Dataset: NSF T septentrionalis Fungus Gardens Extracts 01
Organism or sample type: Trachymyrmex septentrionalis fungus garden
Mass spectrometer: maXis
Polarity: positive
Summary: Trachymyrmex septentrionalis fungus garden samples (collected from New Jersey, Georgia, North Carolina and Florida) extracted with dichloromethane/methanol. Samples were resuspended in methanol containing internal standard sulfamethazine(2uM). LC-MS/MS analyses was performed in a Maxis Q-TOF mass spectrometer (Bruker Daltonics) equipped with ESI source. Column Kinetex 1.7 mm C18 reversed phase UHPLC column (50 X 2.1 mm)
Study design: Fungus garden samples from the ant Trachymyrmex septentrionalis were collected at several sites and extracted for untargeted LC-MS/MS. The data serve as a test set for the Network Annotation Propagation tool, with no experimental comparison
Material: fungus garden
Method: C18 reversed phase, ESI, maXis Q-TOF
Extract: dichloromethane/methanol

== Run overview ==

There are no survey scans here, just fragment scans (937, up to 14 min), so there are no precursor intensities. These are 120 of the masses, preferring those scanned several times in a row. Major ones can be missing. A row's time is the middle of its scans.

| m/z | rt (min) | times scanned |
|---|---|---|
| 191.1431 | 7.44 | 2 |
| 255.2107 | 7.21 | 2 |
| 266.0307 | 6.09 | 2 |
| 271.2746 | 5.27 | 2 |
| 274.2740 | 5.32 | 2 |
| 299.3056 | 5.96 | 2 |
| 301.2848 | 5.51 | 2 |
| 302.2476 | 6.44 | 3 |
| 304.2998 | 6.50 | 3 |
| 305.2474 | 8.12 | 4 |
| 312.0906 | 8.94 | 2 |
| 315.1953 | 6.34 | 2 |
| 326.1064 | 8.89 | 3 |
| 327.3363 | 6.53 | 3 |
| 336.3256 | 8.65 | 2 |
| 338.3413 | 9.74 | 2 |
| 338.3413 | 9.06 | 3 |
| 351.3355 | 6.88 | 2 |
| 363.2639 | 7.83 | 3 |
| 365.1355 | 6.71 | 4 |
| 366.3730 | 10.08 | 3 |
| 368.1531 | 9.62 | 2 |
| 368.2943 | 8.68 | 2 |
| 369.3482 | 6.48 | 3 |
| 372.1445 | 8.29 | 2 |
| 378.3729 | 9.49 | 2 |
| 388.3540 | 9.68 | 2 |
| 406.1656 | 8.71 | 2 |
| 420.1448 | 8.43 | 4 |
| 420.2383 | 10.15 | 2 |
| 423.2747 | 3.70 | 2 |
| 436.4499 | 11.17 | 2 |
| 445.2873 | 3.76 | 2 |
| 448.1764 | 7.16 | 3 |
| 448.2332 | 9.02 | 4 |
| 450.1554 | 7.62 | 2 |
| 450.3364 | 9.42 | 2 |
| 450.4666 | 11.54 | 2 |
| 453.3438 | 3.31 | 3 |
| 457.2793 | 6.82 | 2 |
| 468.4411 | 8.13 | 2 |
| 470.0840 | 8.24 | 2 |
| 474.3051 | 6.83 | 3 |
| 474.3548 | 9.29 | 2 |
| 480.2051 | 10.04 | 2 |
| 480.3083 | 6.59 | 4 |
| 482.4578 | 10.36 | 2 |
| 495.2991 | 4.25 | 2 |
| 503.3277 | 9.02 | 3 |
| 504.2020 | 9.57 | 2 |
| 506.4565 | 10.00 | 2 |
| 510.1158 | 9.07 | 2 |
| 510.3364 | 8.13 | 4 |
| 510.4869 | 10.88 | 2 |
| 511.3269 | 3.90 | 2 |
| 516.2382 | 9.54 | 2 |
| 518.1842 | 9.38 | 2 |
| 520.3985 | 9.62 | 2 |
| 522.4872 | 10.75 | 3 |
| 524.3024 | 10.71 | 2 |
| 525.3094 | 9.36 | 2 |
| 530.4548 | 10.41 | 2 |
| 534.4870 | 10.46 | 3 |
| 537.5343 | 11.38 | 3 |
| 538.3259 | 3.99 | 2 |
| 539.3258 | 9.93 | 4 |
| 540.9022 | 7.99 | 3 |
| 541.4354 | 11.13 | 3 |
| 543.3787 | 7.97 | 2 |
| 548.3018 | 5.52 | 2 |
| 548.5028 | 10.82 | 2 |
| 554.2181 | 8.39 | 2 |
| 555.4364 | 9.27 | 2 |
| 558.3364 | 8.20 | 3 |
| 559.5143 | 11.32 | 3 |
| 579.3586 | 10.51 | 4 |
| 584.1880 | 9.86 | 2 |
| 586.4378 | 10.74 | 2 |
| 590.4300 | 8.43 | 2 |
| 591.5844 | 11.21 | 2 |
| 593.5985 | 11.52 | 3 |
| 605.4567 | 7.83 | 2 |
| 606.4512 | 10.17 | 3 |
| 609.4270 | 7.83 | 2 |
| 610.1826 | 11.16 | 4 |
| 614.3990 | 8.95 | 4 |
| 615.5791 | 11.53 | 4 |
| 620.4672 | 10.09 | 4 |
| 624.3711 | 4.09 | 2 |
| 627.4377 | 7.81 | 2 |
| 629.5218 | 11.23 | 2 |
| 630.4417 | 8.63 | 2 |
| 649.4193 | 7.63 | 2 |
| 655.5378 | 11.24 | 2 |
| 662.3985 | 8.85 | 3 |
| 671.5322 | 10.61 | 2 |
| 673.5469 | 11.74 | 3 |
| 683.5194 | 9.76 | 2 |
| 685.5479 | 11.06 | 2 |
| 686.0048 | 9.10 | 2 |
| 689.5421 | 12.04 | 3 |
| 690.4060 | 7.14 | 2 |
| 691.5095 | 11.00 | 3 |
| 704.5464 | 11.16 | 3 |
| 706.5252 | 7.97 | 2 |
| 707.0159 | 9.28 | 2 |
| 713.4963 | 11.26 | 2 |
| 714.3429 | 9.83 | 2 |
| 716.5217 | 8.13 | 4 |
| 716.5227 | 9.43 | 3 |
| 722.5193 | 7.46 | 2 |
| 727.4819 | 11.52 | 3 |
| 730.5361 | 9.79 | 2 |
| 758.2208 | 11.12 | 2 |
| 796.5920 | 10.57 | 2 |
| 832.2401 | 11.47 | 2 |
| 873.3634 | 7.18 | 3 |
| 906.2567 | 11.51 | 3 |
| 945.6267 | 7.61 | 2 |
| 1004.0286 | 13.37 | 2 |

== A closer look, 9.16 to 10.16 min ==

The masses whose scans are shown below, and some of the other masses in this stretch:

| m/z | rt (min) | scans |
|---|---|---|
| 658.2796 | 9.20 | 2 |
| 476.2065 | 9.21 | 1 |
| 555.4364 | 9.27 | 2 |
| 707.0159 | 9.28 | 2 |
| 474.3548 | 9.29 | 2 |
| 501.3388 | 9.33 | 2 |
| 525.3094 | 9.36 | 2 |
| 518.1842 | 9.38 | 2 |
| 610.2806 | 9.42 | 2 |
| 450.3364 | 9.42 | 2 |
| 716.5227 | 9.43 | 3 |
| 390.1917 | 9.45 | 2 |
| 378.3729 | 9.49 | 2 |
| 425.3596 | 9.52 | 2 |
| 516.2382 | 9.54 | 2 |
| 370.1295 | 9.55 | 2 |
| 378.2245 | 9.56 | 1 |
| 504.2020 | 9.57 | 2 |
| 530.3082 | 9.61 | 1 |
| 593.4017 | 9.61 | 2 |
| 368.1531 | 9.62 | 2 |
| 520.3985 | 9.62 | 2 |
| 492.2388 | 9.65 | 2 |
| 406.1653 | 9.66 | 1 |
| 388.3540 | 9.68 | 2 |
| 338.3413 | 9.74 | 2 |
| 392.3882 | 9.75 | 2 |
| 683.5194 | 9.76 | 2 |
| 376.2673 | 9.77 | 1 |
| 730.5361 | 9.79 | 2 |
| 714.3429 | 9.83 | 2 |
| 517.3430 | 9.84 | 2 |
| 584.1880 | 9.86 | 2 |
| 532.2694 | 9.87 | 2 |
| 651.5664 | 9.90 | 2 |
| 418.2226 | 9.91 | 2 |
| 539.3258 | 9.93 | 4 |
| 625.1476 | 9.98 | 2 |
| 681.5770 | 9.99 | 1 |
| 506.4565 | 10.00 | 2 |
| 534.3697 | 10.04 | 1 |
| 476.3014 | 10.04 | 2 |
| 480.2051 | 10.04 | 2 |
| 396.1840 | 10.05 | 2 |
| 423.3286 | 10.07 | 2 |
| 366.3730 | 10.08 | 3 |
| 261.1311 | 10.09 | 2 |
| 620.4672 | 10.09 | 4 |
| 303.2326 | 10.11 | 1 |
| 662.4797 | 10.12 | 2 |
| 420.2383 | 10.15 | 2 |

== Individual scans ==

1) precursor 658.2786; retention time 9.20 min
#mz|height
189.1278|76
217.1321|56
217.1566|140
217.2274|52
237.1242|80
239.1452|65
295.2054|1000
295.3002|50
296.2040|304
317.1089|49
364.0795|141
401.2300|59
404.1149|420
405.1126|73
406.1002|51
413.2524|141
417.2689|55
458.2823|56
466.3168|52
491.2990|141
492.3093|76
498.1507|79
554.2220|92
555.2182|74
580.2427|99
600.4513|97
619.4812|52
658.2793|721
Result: Candidate ion formulas, none certain: C33H44N3O9S+ 0.10. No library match.

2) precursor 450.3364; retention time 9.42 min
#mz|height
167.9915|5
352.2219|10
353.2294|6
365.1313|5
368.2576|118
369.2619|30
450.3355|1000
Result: Candidate ion formulas, none certain: C30H44NO2+ 0.27. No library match.

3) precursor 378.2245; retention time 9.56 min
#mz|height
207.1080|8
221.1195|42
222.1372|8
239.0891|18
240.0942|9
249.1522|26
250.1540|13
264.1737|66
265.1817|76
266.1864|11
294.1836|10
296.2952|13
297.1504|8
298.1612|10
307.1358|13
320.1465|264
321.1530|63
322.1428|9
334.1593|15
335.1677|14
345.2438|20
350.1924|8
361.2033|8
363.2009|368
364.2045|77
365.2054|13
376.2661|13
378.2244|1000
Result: Likely formula C25H31NS ([M+H]+, ion C25H32NS+).
Peaks:
  m/z 221.1195 C16H15N+•
  m/z 239.0891 C16H15S+
  m/z 264.1737 C19H22N+
  m/z 265.1817 C19H23N+•
  m/z 320.1465 C21H22NS+
  m/z 321.1530 C21H23NS+•
  m/z 363.2009 C24H29NS+•
  m/z 378.2244 C25H32NS+ precursor

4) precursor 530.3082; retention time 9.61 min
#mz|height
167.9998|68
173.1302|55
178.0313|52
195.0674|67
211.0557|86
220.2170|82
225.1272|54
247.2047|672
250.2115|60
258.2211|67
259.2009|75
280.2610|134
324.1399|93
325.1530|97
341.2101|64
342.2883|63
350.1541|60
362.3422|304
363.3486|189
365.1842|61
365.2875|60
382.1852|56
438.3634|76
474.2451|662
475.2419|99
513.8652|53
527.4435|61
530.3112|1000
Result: Ion formula probably C28H45NNaO7+.
Peaks:
  m/z 178.0313 C3H9NNaO6+
  m/z 225.1272 C16H17O+
  m/z 247.2047 C17H27O+
  m/z 258.2211 C18H28N+
  m/z 280.2610 C16H35NNaO+
  m/z 324.1399 C14H23NNaO6+
  m/z 325.1530 C16H23NO6+•
  m/z 341.2101 C22H29O3+
  m/z 362.3422 C24H44NO+
  m/z 382.1852 C19H28NO7+
  m/z 474.2451 C24H37NNaO7+
  m/z 530.3112 C28H45NNaO7+ precursor

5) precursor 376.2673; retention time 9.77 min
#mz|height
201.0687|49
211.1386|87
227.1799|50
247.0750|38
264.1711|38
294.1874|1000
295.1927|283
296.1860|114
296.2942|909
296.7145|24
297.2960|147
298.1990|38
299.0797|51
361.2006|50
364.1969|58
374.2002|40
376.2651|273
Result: Candidate ion formulas, none certain: C23H38NOS+ 0.09. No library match.

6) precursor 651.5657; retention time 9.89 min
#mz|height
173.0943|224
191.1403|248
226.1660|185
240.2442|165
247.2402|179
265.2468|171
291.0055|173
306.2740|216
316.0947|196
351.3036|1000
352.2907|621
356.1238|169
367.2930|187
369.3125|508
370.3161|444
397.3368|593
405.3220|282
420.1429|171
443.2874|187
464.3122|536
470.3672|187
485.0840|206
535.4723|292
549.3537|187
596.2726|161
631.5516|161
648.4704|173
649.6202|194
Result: Composition C39H75N2O5+; not identified further. A better scan would help confirm this.

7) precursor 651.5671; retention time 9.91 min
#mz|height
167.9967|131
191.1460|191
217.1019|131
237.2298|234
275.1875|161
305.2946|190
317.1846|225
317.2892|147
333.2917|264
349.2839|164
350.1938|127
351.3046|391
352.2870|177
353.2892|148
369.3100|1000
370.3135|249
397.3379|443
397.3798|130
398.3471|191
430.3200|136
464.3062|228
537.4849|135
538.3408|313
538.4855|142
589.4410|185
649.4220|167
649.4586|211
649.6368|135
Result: Composition C39H75N2O5+; not identified further. A better scan would help confirm this.

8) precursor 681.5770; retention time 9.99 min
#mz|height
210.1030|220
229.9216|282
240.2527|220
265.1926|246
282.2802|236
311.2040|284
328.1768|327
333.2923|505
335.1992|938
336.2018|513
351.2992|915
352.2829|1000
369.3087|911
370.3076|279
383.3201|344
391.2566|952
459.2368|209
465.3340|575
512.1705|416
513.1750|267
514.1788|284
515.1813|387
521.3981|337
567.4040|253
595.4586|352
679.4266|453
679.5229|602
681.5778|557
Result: Ion formula probably C40H77N2O6+.

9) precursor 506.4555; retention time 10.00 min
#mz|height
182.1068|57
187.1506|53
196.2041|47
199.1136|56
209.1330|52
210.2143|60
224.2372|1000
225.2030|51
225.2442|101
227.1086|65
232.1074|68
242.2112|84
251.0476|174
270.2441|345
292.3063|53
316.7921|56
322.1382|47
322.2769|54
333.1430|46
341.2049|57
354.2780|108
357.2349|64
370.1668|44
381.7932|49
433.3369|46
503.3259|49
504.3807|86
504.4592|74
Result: Ion formula probably C32H60NO3+.
Peaks:
  m/z 209.1330 C16H17+
  m/z 224.2372 C15H30N+
  m/z 242.2112 C14H28NO2+

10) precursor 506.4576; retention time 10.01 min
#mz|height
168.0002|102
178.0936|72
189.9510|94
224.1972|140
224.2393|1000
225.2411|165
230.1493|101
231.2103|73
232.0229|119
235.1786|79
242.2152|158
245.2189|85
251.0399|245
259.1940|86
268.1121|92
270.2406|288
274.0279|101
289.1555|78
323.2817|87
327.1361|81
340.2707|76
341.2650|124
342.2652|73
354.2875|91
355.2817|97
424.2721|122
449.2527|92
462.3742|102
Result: Ion formula probably C32H60NO3+. A better scan would help confirm this.

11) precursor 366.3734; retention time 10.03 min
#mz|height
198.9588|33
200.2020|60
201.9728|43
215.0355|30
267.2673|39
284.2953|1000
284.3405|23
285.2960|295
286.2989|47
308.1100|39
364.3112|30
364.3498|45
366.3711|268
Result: Likely N-cyclohexyloctadecanamide, CCCCCCCCCCCCCCCCCC(=O)NC1CCCCC1 or a close isomer (C24H47NO, [M+H]+). A better scan would help confirm this.
Peaks:
  m/z 284.2953 C18H38NO+
  m/z 366.3711 C24H48NO+ precursor

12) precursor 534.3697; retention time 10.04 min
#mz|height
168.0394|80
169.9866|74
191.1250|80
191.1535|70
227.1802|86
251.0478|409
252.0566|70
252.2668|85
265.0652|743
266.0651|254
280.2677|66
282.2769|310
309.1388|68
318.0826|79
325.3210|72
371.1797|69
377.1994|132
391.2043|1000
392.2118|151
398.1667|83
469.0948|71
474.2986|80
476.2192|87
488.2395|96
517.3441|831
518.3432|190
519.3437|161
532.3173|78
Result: Precursor loses NH3 to 517.3441. No confident formula. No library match.

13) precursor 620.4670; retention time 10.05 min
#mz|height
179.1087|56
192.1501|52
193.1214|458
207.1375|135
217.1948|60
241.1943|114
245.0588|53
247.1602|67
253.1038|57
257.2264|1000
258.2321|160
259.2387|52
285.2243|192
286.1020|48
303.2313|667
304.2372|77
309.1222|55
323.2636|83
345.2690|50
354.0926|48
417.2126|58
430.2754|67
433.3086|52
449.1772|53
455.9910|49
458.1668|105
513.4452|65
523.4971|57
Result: Ion formula probably C40H62NO4+.
Peaks:
  m/z 193.1214 C12H17O2+
  m/z 207.1375 C13H19O2+
  m/z 217.1948 C16H25+
  m/z 241.1943 C18H25+
  m/z 245.0588 C17H9O2+
  m/z 257.2264 C19H29+
  m/z 303.2313 C20H31O2+
  m/z 433.3086 C30H41O2+
  m/z 513.4452 C38H57+

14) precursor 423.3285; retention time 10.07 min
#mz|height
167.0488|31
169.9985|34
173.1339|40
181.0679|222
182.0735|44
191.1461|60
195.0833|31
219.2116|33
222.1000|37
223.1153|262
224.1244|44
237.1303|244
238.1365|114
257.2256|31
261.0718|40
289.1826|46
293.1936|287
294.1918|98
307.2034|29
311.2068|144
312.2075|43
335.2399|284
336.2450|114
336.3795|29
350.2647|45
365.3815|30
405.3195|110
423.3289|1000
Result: Candidate ion formulas, none certain: C26H47O2S+ 0.76. The first would be C26H46O2S as [M+H]+. Assuming C26H47O2S+: assigned ions: 405.3195 C26H45OS+, 335.2399 C21H35OS+, 293.1936 C18H29OS+, 257.2256 C19H29+, 237.1303 C14H21OS+, 223.1153 C13H19OS+, 219.2116 C16H27+, 195.0833 C11H15OS+, 191.1461 C10H23OS+, 181.0679 C10H13OS+. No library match.

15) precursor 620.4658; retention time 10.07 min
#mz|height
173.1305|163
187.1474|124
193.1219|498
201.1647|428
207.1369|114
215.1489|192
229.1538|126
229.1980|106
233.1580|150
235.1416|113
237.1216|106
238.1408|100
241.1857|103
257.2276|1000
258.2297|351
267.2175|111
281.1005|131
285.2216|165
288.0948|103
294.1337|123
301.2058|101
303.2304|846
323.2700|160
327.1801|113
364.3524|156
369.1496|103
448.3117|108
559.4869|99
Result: Ion formula probably C40H62NO4+. A better scan would help confirm this.

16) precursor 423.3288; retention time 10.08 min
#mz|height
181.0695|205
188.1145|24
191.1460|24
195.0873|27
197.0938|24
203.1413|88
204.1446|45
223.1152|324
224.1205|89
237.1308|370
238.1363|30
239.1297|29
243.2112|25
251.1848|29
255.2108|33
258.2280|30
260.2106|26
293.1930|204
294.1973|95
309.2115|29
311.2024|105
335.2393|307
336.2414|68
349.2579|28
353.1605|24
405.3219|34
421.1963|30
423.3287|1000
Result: Candidate ion formulas, none certain: C26H47O2S+ 0.29. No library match.

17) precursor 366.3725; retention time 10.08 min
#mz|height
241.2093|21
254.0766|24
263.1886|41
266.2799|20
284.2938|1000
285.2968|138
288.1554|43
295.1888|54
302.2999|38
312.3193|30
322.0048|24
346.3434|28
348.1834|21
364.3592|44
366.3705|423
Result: Likely formula C24H47NO ([M+H]+, ion C24H48NO+). A better scan would help confirm this.
Peaks:
  m/z 284.2938 C18H38NO+
  m/z 366.3705 C24H48NO+ precursor
Possible structures for C24H47NO [M+H]+ (probability):
  N-cyclohexyloctadecanamide, CCCCCCCCCCCCCCCCCC(=O)NC1CCCCC1: 0.23
  none of these: 0.77

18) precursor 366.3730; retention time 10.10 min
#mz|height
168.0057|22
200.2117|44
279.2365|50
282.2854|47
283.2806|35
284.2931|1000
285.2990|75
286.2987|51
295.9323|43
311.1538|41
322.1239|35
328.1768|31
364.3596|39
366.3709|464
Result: Likely formula C24H47NO ([M+H]+, ion C24H48NO+). A better scan would help confirm this.
Peaks:
  m/z 284.2931 C18H38NO+
  m/z 366.3709 C24H48NO+ precursor
Possible structures for C24H47NO [M+H]+ (probability):
  N-cyclohexyloctadecanamide, CCCCCCCCCCCCCCCCCC(=O)NC1CCCCC1: 0.23
  none of these: 0.77

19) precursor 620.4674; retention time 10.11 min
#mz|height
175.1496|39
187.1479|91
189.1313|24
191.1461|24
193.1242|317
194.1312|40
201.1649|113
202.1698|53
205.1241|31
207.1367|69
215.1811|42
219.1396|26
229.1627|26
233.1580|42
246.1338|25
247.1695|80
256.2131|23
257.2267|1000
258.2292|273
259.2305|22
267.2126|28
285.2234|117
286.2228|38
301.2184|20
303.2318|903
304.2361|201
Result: Ion formula probably C40H62NO4+. A better scan would help confirm this.
Peaks:
  m/z 187.1479 C14H19+
  m/z 247.1695 C16H23O2+
  m/z 257.2267 C19H29+
  m/z 303.2318 C20H31O2+

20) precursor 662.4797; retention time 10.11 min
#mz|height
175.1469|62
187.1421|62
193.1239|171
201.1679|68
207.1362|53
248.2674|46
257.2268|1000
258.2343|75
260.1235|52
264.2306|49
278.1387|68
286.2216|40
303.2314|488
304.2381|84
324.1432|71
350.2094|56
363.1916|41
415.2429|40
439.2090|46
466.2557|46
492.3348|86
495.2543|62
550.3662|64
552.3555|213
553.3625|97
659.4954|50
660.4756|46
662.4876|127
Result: Ion formula probably C39H68NO5S+.
Peaks:
  m/z 201.1679 C12H25S+
  m/z 257.2268 C19H29+
  m/z 278.1387 C15H20NO4+
  m/z 303.2314 C20H31O2+
  m/z 662.4876 C39H68NO5S+ precursor

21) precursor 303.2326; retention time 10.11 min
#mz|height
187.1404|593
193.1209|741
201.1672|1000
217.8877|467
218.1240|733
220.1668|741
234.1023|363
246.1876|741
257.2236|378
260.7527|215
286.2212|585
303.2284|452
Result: Ion formula probably C20H31O2+. Possibly formed in the source. Much of the strong signal is not assigned to this ion.

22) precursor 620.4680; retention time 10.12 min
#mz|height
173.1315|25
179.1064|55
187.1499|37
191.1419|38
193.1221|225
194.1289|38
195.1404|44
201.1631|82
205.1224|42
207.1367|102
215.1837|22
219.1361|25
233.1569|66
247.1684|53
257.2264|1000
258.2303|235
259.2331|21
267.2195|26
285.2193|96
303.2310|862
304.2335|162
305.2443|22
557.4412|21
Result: Likely formula C40H58O4 ([M+NH4]+, ion C40H62NO4+).
Peaks:
  m/z 179.1064 C11H15O2+
  m/z 193.1221 C12H17O2+
  m/z 201.1631 C15H21+
  m/z 205.1224 C13H17O2+
  m/z 207.1367 C13H19O2+
  m/z 247.1684 C16H23O2+
  m/z 257.2264 C19H29+
  m/z 303.2310 C20H31O2+

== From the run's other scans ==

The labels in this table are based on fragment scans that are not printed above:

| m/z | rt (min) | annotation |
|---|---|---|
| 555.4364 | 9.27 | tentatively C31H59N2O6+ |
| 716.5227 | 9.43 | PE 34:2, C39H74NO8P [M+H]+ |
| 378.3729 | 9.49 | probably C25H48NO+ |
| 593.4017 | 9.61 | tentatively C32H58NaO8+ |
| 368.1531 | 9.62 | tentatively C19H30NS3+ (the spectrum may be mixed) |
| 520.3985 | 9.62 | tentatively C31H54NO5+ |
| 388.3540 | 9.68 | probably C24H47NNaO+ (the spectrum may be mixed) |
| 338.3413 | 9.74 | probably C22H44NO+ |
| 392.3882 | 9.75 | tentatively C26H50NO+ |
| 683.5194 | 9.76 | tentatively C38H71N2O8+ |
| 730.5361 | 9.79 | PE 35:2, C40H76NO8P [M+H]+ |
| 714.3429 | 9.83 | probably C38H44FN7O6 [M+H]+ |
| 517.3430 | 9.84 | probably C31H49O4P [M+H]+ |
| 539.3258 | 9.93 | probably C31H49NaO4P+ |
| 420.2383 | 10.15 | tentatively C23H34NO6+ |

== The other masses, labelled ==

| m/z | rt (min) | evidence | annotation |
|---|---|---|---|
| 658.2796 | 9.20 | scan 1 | unknown |
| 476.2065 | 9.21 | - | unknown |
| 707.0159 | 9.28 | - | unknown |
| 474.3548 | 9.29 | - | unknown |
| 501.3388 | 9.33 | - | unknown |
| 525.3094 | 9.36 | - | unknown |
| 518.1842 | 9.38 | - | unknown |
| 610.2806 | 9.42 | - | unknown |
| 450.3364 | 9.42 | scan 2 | unknown |
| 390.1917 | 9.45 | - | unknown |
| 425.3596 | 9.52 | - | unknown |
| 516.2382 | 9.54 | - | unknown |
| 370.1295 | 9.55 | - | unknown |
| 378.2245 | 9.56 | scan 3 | probably C25H31NS [M+H]+ |
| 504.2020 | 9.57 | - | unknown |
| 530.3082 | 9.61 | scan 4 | tentatively C28H45NNaO7+ |
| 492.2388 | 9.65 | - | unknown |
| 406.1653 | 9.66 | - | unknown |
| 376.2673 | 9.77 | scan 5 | unknown |
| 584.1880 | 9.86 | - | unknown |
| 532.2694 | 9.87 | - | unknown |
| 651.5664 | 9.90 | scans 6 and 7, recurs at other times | probably C39H75N2O5+ (perhaps background, or a peak's tail) |
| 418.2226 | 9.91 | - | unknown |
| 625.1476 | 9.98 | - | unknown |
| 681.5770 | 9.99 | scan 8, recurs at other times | tentatively C40H77N2O6+ (perhaps background, or a peak's tail) |
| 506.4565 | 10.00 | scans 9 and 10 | tentatively C32H60NO3+ |
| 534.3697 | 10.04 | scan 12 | unknown |
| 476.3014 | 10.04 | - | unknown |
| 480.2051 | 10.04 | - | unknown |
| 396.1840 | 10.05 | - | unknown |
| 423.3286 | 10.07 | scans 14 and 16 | unknown |
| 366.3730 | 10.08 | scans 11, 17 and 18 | likely N-cyclohexyloctadecanamide or an isomer, C24H47NO [M+H]+, usually a lab contaminant |
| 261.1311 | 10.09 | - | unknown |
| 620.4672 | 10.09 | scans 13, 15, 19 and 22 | probably C40H58O4 [M+NH4]+ |
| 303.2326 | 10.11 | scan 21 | tentatively C20H31O2+ (the spectrum may be mixed) |
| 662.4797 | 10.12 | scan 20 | tentatively C39H68NO5S+ |